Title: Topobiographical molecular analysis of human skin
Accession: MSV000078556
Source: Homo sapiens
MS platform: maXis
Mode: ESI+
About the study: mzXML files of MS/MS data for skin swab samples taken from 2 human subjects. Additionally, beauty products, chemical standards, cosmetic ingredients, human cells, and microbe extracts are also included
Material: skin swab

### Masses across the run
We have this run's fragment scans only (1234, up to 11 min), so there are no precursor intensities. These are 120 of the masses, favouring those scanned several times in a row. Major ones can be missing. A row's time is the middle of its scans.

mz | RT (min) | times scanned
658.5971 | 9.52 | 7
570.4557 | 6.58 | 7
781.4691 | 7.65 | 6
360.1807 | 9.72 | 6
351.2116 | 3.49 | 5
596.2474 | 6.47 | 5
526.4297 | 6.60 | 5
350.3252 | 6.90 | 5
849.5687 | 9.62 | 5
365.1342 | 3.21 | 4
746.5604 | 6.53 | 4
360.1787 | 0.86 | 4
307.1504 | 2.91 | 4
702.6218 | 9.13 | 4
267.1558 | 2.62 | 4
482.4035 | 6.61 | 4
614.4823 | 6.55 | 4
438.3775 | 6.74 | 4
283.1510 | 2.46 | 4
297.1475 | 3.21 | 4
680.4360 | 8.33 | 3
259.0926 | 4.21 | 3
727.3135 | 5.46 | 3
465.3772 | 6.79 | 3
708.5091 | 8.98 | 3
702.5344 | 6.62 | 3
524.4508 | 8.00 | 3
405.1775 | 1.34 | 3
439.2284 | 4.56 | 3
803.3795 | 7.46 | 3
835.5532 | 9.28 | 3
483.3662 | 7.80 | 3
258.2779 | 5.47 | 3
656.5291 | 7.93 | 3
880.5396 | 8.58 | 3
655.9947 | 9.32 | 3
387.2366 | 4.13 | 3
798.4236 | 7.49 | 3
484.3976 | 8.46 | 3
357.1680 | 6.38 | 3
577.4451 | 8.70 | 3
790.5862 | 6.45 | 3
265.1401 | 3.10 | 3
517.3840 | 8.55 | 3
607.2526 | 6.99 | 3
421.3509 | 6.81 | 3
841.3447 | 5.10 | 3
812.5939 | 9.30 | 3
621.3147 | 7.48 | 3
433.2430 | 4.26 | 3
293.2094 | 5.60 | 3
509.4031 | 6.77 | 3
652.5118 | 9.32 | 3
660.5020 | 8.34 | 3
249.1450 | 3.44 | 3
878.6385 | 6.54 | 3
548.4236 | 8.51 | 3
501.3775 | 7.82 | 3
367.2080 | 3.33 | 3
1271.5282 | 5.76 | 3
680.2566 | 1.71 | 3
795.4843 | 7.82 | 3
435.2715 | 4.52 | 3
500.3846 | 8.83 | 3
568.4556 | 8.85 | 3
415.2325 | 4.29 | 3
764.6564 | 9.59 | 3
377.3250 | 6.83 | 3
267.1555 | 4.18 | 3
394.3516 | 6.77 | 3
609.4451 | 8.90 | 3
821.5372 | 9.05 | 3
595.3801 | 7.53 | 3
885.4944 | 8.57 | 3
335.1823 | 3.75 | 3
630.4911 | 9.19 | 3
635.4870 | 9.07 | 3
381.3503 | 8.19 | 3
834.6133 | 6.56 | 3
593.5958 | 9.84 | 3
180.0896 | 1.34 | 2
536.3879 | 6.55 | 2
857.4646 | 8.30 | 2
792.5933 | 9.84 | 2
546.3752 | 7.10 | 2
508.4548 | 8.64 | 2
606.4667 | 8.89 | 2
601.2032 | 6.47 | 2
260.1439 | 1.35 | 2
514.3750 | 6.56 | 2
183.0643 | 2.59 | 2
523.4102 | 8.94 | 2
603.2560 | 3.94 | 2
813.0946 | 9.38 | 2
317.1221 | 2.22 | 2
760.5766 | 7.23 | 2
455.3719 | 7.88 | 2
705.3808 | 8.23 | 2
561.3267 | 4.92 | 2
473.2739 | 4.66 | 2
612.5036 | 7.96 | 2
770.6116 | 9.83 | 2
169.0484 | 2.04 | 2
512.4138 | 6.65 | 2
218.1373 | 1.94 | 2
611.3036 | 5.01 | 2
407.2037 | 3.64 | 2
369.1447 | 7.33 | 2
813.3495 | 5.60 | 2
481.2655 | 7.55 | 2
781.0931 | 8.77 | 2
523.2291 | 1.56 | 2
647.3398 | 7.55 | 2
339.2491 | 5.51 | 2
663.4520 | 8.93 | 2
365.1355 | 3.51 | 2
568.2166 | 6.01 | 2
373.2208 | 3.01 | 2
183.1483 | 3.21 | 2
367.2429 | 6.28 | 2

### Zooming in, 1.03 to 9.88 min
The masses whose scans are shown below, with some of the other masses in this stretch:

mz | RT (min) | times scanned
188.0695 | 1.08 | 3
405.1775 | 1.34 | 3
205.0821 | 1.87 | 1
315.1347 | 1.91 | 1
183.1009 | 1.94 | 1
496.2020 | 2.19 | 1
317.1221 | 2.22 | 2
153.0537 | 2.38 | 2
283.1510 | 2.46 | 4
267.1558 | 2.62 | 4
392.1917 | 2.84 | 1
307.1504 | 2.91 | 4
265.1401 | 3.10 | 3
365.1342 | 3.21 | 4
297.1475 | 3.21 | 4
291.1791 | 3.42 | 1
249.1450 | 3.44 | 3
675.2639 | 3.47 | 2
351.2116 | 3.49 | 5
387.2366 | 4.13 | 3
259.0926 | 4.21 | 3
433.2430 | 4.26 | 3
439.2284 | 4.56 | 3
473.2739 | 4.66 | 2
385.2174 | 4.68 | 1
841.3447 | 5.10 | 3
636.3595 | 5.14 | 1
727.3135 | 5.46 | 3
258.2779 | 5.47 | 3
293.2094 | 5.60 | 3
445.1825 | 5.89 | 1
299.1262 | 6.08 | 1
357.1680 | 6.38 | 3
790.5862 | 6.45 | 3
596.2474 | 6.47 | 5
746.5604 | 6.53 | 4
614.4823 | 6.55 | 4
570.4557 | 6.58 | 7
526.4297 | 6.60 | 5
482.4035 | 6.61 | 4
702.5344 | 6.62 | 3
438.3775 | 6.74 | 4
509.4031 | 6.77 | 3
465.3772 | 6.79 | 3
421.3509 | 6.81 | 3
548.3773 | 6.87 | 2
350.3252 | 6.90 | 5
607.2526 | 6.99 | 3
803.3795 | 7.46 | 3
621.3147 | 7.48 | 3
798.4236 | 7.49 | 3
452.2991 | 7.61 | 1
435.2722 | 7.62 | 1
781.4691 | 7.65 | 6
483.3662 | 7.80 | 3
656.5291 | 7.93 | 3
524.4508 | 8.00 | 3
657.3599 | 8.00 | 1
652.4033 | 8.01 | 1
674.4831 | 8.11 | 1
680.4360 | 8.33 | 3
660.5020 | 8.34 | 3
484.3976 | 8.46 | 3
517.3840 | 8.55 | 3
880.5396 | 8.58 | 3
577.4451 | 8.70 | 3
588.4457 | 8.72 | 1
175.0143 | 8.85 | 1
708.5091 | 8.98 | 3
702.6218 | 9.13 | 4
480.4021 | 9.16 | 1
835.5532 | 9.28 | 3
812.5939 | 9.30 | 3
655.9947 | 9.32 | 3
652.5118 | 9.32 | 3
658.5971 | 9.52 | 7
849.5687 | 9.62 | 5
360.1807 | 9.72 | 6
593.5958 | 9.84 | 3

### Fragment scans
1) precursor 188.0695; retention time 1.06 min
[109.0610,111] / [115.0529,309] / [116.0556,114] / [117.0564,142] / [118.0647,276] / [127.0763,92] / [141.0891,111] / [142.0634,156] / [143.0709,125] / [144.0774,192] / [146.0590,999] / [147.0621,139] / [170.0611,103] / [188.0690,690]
The ion is C11H10NO2+.
Assigned peaks: 115.0529: C9H7+; 118.0647: C8H8N+; 142.0634: C10H8N+; 146.0590: C9H8NO+; 170.0611: C11H8NO+; 188.0690: precursor

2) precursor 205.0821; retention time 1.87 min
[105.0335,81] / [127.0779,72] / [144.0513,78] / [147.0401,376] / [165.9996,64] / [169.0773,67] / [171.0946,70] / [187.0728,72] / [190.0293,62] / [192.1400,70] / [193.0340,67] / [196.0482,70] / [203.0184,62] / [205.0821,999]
The ion is C10H14NaO3+. This ion alone may not settle the call.

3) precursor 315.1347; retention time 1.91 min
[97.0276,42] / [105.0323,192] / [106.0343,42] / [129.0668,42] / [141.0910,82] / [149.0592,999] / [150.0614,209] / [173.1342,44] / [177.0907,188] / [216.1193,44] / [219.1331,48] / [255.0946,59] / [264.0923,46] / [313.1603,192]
Best ion formula, uncertain: C17H19N2O4+.
Assigned peaks: 97.0276: C5H5O2+; 105.0323: C7H5O+; 129.0668: C5H9N2O2+; 141.0910: C8H13O2+; 149.0592: C9H9O2+; 177.0907: C11H13O2+

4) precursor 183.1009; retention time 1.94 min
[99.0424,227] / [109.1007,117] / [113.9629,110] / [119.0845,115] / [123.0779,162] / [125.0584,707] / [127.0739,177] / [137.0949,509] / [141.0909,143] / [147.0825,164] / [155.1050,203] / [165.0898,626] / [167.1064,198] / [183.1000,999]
Ion C10H15O3+, likely [M+H]+ of C10H14O3; structure open.
Assigned peaks: 99.0424: C5H7O2+; 109.1007: C8H13+; 119.0845: C9H11+; 123.0779: C8H11O+; 125.0584: C7H9O2+; 127.0739: C7H11O2+; 137.0949: C9H13O+; 141.0909: C8H13O2+; 155.1050: C9H15O2+; 165.0898: C10H13O2+; 183.1000: precursor

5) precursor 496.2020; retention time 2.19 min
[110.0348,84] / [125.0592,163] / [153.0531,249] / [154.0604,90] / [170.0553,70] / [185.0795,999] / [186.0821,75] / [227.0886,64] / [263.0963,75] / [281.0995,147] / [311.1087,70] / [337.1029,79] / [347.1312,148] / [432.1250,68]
Ion C20H34NO13+, likely [M+NH4]+ of C20H30O13; structure open.
Assigned peaks: 125.0592: C7H9O2+; 153.0531: C8H9O3+; 185.0795: C9H13O4+; 227.0886: C11H15O5+; 347.1312: C15H23O9+

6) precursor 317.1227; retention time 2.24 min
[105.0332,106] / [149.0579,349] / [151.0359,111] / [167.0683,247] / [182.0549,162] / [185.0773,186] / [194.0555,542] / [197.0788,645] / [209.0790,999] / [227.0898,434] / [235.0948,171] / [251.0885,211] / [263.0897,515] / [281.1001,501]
Ion C14H21O8+, likely [M+H]+ of C14H20O8; structure open.
Assigned peaks: 105.0332: C7H5O+; 149.0579: C9H9O2+; 167.0683: C9H11O3+; 197.0788: C10H13O4+; 209.0790: C11H13O4+; 227.0898: C11H15O5+; 235.0948: C13H15O4+; 251.0885: C13H15O5+; 263.0897: C14H15O5+; 281.1001: C14H17O6+

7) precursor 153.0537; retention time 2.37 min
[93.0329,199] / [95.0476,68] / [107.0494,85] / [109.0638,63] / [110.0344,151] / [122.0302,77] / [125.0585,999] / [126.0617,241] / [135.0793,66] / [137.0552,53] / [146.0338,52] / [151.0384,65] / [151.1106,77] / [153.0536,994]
The ion is C8H9O3+.
Assigned peaks: 93.0329: C6H5O+; 95.0476: C6H7O+; 107.0494: C7H7O+; 109.0638: C7H9O+; 125.0585: C7H9O2+; 153.0536: precursor
Chance of each structure for C8H8O3 [M+H]+: Vanillin, COc1cc(C=O)ccc1O 5%; (3-hydroxy-5-methylphenyl) formate, Cc1cc(O)cc(OC=O)c1 3%; 2-oxo-8-oxabicyclo[3.2.1]oct-3-ene-6-carbaldehyde, O=CC1CC2OC1C=CC2=O 3%; something else 89%

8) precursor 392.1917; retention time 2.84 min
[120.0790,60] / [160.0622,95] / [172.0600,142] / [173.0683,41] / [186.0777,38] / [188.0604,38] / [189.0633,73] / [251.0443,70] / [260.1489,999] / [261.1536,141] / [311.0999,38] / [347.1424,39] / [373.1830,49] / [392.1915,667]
Ion C18H26N5O5+, likely [M+H]+ of C18H25N5O5; structure open. Class: Purine nucleosides.
Assigned peaks: 120.0790: C8H10N+; 260.1489: C13H18N5O+; 392.1915: precursor
Chance of each structure for C18H25N5O5 [M+H]+: CCCCCC(O)c1cnc2c3ncn(C4OC(CO)C(O)C4O)c3ncn12 (in silico) 19%; CCCCCC(O)C#Cc1nc(N)c2ncn(C3OC(CO)C(O)C3O)c2n1 12%; something else 69%

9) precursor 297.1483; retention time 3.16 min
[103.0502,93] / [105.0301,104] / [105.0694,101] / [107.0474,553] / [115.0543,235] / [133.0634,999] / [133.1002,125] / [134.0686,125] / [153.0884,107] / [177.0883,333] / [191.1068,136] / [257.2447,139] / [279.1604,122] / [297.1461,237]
The ion is C19H21O3+.
Assigned peaks: 105.0694: C8H9+; 107.0474: C7H7O+; 115.0543: C9H7+; 133.0634: C9H9O+; 133.1002: C10H13+; 153.0884: C9H13O2+; 177.0883: C11H13O2+; 191.1068: C12H15O2+; 297.1461: precursor

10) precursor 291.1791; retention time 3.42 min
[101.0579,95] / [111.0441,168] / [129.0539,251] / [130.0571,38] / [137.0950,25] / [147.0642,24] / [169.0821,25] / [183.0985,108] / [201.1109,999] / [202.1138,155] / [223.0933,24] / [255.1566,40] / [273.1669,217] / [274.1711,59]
Ion C14H27O6+, likely [M+H]+ of C14H26O6; structure open. Class: Fatty Acyls.
Assigned peaks: 101.0579: C5H9O2+; 111.0441: C6H7O2+; 129.0539: C6H9O3+; 201.1109: C10H17O4+; 255.1566: C14H23O4+; 273.1669: C14H25O5+
Chance of each structure for C14H26O6 [M+H]+: bis(2-hydroxybutyl) hexanedioate, CCC(O)COC(=O)CCCCC(=O)OCC(O)CC 9%; bis(3-hydroxybutyl) hexanedioate, CC(O)CCOC(=O)CCCCC(=O)OCCC(C)O 8%; bis(3-hydroxy-2-methylpropyl) hexanedioate, CC(CO)COC(=O)CCCCC(=O)OCC(C)CO 3%; something else 80%

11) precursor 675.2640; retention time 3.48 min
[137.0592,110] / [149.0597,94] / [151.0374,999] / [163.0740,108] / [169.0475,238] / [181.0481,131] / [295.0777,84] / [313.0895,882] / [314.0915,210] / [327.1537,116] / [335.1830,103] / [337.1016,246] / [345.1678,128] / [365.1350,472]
Ion C34H43O14+, likely [M+H]+ of C34H42O14; structure open. Class: Lignan glycosides.
Assigned peaks: 137.0592: C8H9O2+; 149.0597: C9H9O2+; 151.0374: C8H7O3+; 163.0740: C10H11O2+; 169.0475: C8H9O4+; 181.0481: C9H9O4+; 295.0777: C14H15O7+; 313.0895: C14H17O8+; 327.1537: C20H23O4+; 335.1830: C19H27O5+; 345.1678: C20H25O5+; 365.1350: C22H21O5+
Chance of each structure for C34H42O14 [M+H]+: COc1cc(CC(CO)C(CO)Cc2ccc(OC3OC(COC(=O)c4ccc(O)c(OC)c4)C(O)C(O)C3O)c(OC)c2)ccc1O 48%; something else 52%

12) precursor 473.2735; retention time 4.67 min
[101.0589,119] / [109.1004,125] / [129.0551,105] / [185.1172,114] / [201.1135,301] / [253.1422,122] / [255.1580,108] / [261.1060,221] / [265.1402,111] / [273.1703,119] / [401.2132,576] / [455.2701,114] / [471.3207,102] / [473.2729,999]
The ion is C24H41O9+. This ion alone may not settle the call.
Assigned peaks: 101.0589: C5H9O2+; 109.1004: C8H13+; 129.0551: C6H9O3+; 185.1172: C10H17O3+; 253.1422: C14H21O4+; 255.1580: C14H23O4+; 265.1402: C15H21O4+; 273.1703: C14H25O5+; 401.2132: C20H33O8+; 473.2729: precursor

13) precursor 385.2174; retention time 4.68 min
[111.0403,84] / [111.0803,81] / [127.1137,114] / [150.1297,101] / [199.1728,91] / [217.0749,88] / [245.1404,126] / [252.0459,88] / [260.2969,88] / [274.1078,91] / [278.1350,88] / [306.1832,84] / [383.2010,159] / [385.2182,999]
The ion is C18H34NaO7+. This ion alone may not settle the call.

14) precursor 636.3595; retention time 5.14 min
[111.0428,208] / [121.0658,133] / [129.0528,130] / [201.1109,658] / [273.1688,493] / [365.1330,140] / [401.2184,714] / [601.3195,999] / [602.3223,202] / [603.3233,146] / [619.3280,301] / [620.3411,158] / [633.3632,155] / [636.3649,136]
Ion C30H54NO13+, likely [M+NH4]+ of C30H50O13; structure open.
Assigned peaks: 111.0428: C6H7O2+; 121.0658: C8H9O+; 129.0528: C6H9O3+; 201.1109: C10H17O4+; 273.1688: C14H25O5+; 401.2184: C20H33O8+; 601.3195: C30H49O12+; 619.3280: C30H51O13+
Chance of each structure for C30H50O13 [M+NH4]+: O=C(O)CCCCC(=O)OCCCCOC(=O)CCCCC(=O)OCCCCOC(=O)CCCCC(=O)OCCCCO (in silico) 10%; something else 90%

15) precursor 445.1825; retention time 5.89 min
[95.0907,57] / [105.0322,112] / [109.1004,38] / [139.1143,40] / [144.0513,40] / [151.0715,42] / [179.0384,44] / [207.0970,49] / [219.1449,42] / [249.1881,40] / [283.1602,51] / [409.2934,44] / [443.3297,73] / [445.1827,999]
Best ion formula, uncertain: C22H30NaO8+. This ion alone may not settle the call.

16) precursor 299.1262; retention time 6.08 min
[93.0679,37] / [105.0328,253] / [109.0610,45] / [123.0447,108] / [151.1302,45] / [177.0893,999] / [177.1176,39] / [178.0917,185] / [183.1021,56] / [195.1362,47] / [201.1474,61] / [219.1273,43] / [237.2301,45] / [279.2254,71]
Ion C18H19O4+, likely [M+H]+ of C18H18O4; structure open. Class: Benzene and substituted derivatives. A better scan would help confirm this.
Assigned peaks: 105.0328: C7H5O+; 123.0447: C7H7O2+; 177.0893: C11H13O2+; 183.1021: C10H15O3+
Chance of each structure for C18H18O4 [M+H]+: 4-benzoyloxybutyl benzoate, O=C(OCCCCOC(=O)c1ccccc1)c1ccccc1 14%; 3-benzoyloxybutyl benzoate, CC(CCOC(=O)c1ccccc1)OC(=O)c1ccccc1 7%; 3-benzoyloxybutan-2-yl benzoate, CC(OC(=O)c1ccccc1)C(C)OC(=O)c1ccccc1 4%; 2-benzoyloxybutyl benzoate, CCC(COC(=O)c1ccccc1)OC(=O)c1ccccc1 4%; something else 71%

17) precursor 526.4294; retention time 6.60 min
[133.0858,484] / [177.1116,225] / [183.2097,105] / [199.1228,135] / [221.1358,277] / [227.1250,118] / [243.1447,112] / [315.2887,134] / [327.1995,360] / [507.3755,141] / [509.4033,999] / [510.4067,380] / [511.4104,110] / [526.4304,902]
Ion C27H60NO8+, likely [M+NH4]+ of C27H56O8; structure open. Class: Organooxygen compounds.
Assigned peaks: 183.2097: C13H27+; 227.1250: C12H19O4+; 327.1995: C14H31O8+; 509.4033: C27H57O8+; 526.4304: precursor
Chance of each structure for C27H56O8 [M+NH4]+: CC(C)CCCCCCCCCCOCCOCCOCCOCCOCCOCCOCCO 15%; CCCCCCCCCCCCCOCCOCCOCCOCCOCCOCCOCCO 13%; something else 72%

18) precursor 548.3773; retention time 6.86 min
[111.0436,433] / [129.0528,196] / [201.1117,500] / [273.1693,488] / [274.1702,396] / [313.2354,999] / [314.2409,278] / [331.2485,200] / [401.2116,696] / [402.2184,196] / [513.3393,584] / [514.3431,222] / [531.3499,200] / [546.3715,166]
Ion C28H54NO9+, likely [M+NH4]+ of C28H50O9; structure open. Class: Fatty Acyls.
Assigned peaks: 111.0436: C6H7O2+; 129.0528: C6H9O3+; 201.1117: C10H17O4+; 273.1693: C14H25O5+; 313.2354: C18H33O4+; 331.2485: C18H35O5+; 513.3393: C28H49O8+; 531.3499: C28H51O9+

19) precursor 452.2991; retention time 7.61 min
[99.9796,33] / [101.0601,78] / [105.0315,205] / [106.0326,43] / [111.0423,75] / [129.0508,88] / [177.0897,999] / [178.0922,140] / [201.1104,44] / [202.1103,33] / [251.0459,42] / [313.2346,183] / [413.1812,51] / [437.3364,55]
Ion C25H42NO6+, likely [M+NH4]+ of C25H38O6; structure open. Class: Benzene and substituted derivatives.
Assigned peaks: 101.0601: C5H9O2+; 105.0315: C7H5O+; 111.0423: C6H7O2+; 177.0897: C11H13O2+; 201.1104: C10H17O4+; 313.2346: C18H33O4+

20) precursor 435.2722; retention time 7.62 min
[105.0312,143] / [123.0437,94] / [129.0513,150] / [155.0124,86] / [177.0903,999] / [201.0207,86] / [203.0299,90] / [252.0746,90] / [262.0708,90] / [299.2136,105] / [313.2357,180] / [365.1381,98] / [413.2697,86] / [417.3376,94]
Comes out with scan 19, and together they fit one molecule, C25H38O6, as [M+NH4]+ there and [M+H]+ here. The ion is then C25H39O6+.
Assigned peaks: 105.0312: C7H5O+; 123.0437: C7H7O2+; 177.0903: C11H13O2+; 313.2357: C18H33O4+

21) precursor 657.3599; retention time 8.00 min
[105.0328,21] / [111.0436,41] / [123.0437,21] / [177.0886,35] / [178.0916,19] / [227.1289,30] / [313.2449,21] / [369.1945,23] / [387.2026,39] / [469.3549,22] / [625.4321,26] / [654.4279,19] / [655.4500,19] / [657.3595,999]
Ion C35H54NaO10+, likely [M+Na]+ of C35H54O10; structure open. Class: Benzene and substituted derivatives. This ion alone may not settle the call.
Assigned peaks: 105.0328: C7H5O+; 111.0436: C6H7O2+; 123.0437: C7H7O2+; 227.1289: C12H19O4+; 313.2449: C20H34NaO+; 387.2026: C19H31O8+; 469.3549: C27H49O6+; 657.3595: precursor

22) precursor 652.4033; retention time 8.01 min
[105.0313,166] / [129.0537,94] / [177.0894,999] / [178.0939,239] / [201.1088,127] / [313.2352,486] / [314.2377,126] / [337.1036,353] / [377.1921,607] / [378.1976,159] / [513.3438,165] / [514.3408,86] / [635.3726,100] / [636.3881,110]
Comes out with scan 21, and the two masses fit one molecule, C35H54O10, as [M+Na]+ there and [M+NH4]+ here. So this ion is probably C35H58NO10+.
Assigned peaks: 105.0313: C7H5O+; 129.0537: C6H9O3+; 177.0894: C11H13O2+; 201.1088: C10H17O4+; 313.2352: C18H33O4+; 337.1036: C20H17O5+; 377.1921: C21H29O6+; 513.3438: C28H49O8+; 635.3726: C35H55O10+

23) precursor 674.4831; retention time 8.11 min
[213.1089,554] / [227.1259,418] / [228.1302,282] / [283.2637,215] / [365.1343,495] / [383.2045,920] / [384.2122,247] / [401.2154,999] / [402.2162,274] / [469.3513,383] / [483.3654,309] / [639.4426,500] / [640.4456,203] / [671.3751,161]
The ion is C36H68NO10+. Class: Glycerolipids.
Assigned peaks: 213.1089: C11H17O4+; 227.1259: C12H19O4+; 283.2637: C18H35O2+; 401.2154: C20H33O8+; 469.3513: C27H49O6+; 483.3654: C28H51O6+; 639.4426: C36H63O9+

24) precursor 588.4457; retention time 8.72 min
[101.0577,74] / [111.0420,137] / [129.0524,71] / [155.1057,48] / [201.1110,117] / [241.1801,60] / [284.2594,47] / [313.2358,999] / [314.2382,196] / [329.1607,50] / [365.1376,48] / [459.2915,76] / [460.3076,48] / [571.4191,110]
Ion C32H62NO8+, likely [M+NH4]+ of C32H58O8; structure open. Class: Fatty Acyls.
Assigned peaks: 101.0577: C5H9O2+; 111.0420: C6H7O2+; 129.0524: C6H9O3+; 155.1057: C9H15O2+; 201.1110: C10H17O4+; 241.1801: C14H25O3+; 284.2594: C17H34NO2+; 313.2358: C18H33O4+; 459.2915: C24H43O8+; 571.4191: C32H59O8+

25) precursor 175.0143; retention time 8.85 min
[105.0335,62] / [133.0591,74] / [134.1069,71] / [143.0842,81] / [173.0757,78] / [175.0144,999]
The ion is C6H8O4P+. A better scan would help confirm this.

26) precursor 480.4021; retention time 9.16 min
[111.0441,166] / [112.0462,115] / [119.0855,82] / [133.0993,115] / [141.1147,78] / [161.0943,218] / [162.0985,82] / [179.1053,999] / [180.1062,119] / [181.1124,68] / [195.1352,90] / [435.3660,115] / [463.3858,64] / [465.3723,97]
Best ion formula, uncertain: C29H54NO4+.
Assigned peaks: 111.0441: C6H7O2+; 119.0855: C9H11+; 133.0993: C10H13+; 161.0943: C11H13O+; 179.1053: C11H15O2+; 195.1352: C12H19O2+

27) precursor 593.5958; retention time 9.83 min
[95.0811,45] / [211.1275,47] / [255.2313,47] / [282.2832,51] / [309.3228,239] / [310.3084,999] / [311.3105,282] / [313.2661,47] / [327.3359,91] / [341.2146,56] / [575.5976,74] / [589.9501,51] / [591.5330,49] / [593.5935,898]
Best ion formula, uncertain: C38H77N2O2+.
Assigned peaks: 255.2313: C16H31O2+; 309.3228: C20H41N2+; 310.3084: C20H40NO+; 327.3359: C20H43N2O+; 593.5935: precursor
Chance of each structure for C38H76N2O2 [M+H]+: CCCCCCCCCCCCCCCCCC(=O)NCCNC(=O)CCCCCCCCCCCCCCCCC 44%; something else 56%

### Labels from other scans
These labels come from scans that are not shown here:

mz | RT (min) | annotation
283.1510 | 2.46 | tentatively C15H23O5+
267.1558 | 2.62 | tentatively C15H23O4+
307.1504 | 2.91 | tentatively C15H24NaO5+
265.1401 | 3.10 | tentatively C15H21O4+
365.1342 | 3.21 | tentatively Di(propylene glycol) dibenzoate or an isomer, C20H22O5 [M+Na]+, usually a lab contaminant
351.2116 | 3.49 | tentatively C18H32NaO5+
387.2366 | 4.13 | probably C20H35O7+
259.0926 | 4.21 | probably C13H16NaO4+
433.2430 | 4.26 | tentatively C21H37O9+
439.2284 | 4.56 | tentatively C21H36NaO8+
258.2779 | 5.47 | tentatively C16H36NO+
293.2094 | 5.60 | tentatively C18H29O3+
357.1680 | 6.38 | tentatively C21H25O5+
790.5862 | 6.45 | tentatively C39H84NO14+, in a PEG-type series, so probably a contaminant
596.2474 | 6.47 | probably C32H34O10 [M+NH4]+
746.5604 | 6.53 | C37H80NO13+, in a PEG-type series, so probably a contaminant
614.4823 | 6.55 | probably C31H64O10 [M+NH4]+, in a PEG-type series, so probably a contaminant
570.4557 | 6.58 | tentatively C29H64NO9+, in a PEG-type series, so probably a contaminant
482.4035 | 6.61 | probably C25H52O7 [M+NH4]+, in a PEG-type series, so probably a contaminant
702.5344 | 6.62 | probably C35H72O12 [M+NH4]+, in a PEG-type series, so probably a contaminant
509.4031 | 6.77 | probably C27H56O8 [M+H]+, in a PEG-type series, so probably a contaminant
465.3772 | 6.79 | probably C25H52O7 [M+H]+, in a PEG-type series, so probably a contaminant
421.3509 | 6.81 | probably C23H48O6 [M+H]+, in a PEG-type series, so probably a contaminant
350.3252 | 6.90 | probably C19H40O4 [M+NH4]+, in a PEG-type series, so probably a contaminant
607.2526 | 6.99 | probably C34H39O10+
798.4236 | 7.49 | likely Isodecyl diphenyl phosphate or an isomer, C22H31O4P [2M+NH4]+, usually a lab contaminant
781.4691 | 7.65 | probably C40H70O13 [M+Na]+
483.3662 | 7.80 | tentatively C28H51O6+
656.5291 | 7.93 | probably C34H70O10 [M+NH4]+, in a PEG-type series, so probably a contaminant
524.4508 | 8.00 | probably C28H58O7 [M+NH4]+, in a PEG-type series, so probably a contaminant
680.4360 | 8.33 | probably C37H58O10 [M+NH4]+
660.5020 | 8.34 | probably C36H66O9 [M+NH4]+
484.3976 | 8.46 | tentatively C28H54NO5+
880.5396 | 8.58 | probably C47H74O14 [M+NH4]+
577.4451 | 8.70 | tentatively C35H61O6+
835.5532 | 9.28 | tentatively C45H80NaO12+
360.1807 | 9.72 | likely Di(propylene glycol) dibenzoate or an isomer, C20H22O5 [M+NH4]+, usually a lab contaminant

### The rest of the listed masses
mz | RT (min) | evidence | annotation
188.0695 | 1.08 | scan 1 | C11H10NO2+
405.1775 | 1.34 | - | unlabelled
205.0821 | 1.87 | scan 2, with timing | probably [M+Na]+ of the molecule that gives 183.1009 (C10H14O3)
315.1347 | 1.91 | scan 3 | tentatively C17H19N2O4+
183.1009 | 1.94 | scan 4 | probably C10H14O3 [M+H]+
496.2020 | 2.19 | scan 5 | probably C20H30O13 [M+NH4]+
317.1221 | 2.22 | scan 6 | probably C14H20O8 [M+H]+
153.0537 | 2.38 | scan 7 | C8H9O3+
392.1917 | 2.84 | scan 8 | probably C18H25N5O5 [M+H]+
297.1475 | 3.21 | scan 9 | C19H21O3+
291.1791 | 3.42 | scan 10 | probably C14H26O6 [M+H]+
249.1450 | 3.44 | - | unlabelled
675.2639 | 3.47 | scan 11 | probably C34H42O14 [M+H]+
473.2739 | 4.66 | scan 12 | probably C24H41O9+
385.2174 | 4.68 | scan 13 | probably C18H34NaO7+
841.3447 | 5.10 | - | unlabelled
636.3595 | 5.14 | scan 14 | probably C30H50O13 [M+NH4]+
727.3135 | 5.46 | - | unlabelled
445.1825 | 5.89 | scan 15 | tentatively C22H30NaO8+
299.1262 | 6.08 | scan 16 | probably C18H18O4 [M+H]+
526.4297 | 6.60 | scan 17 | probably C27H56O8 [M+NH4]+, in a PEG-type series, so probably a contaminant
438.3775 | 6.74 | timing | probably [M+NH4]+ of the molecule that gives 421.3509 (C23H48O6), in a PEG-type series, so probably a contaminant
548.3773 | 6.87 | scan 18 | probably C28H50O9 [M+NH4]+
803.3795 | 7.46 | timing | probably [2M+Na]+ of the molecule that gives 798.4236 (likely Isodecyl diphenyl phosphate or an isomer), usually a lab contaminant
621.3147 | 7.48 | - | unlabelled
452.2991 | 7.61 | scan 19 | probably C25H38O6 [M+NH4]+
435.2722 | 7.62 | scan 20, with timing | probably [M+H]+ of the molecule that gives 452.2991 (C25H38O6)
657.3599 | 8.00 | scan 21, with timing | probably [M+Na]+ of the molecule that gives 652.4033 (C35H54O10)
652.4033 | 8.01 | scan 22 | probably C35H54O10 [M+NH4]+
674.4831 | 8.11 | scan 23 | C36H68NO10+
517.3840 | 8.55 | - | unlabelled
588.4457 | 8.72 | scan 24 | probably C32H58O8 [M+NH4]+
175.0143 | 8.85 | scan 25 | probably C6H8O4P+
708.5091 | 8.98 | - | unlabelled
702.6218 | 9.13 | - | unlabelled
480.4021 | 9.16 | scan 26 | tentatively C29H54NO4+
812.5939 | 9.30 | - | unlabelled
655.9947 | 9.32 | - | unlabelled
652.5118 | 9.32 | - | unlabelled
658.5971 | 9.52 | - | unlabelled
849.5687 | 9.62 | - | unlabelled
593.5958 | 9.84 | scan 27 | tentatively C38H77N2O2+

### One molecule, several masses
- At 1.94 min, 2 masses probably come from one molecule, C10H14O3: 183.1009 [M+H]+ and 205.0821 [M+Na]+.
- At 6.81 min, 2 masses probably come from one molecule, C23H48O6, in a PEG-type series, so probably a contaminant: 421.3509 [M+H]+ and 438.3775 [M+NH4]+.
- At 7.49 min, 2 masses probably come from one molecule, likely Isodecyl diphenyl phosphate or an isomer (C22H31O4P), usually a lab contaminant: 798.4236 [2M+NH4]+ and 803.3795 [2M+Na]+.
- At 7.61 min, 2 masses probably come from one molecule, C25H38O6: 452.2991 [M+NH4]+ and 435.2722 [M+H]+.
- At 8.01 min, 2 masses probably come from one molecule, C35H54O10: 652.4033 [M+NH4]+ and 657.3599 [M+Na]+.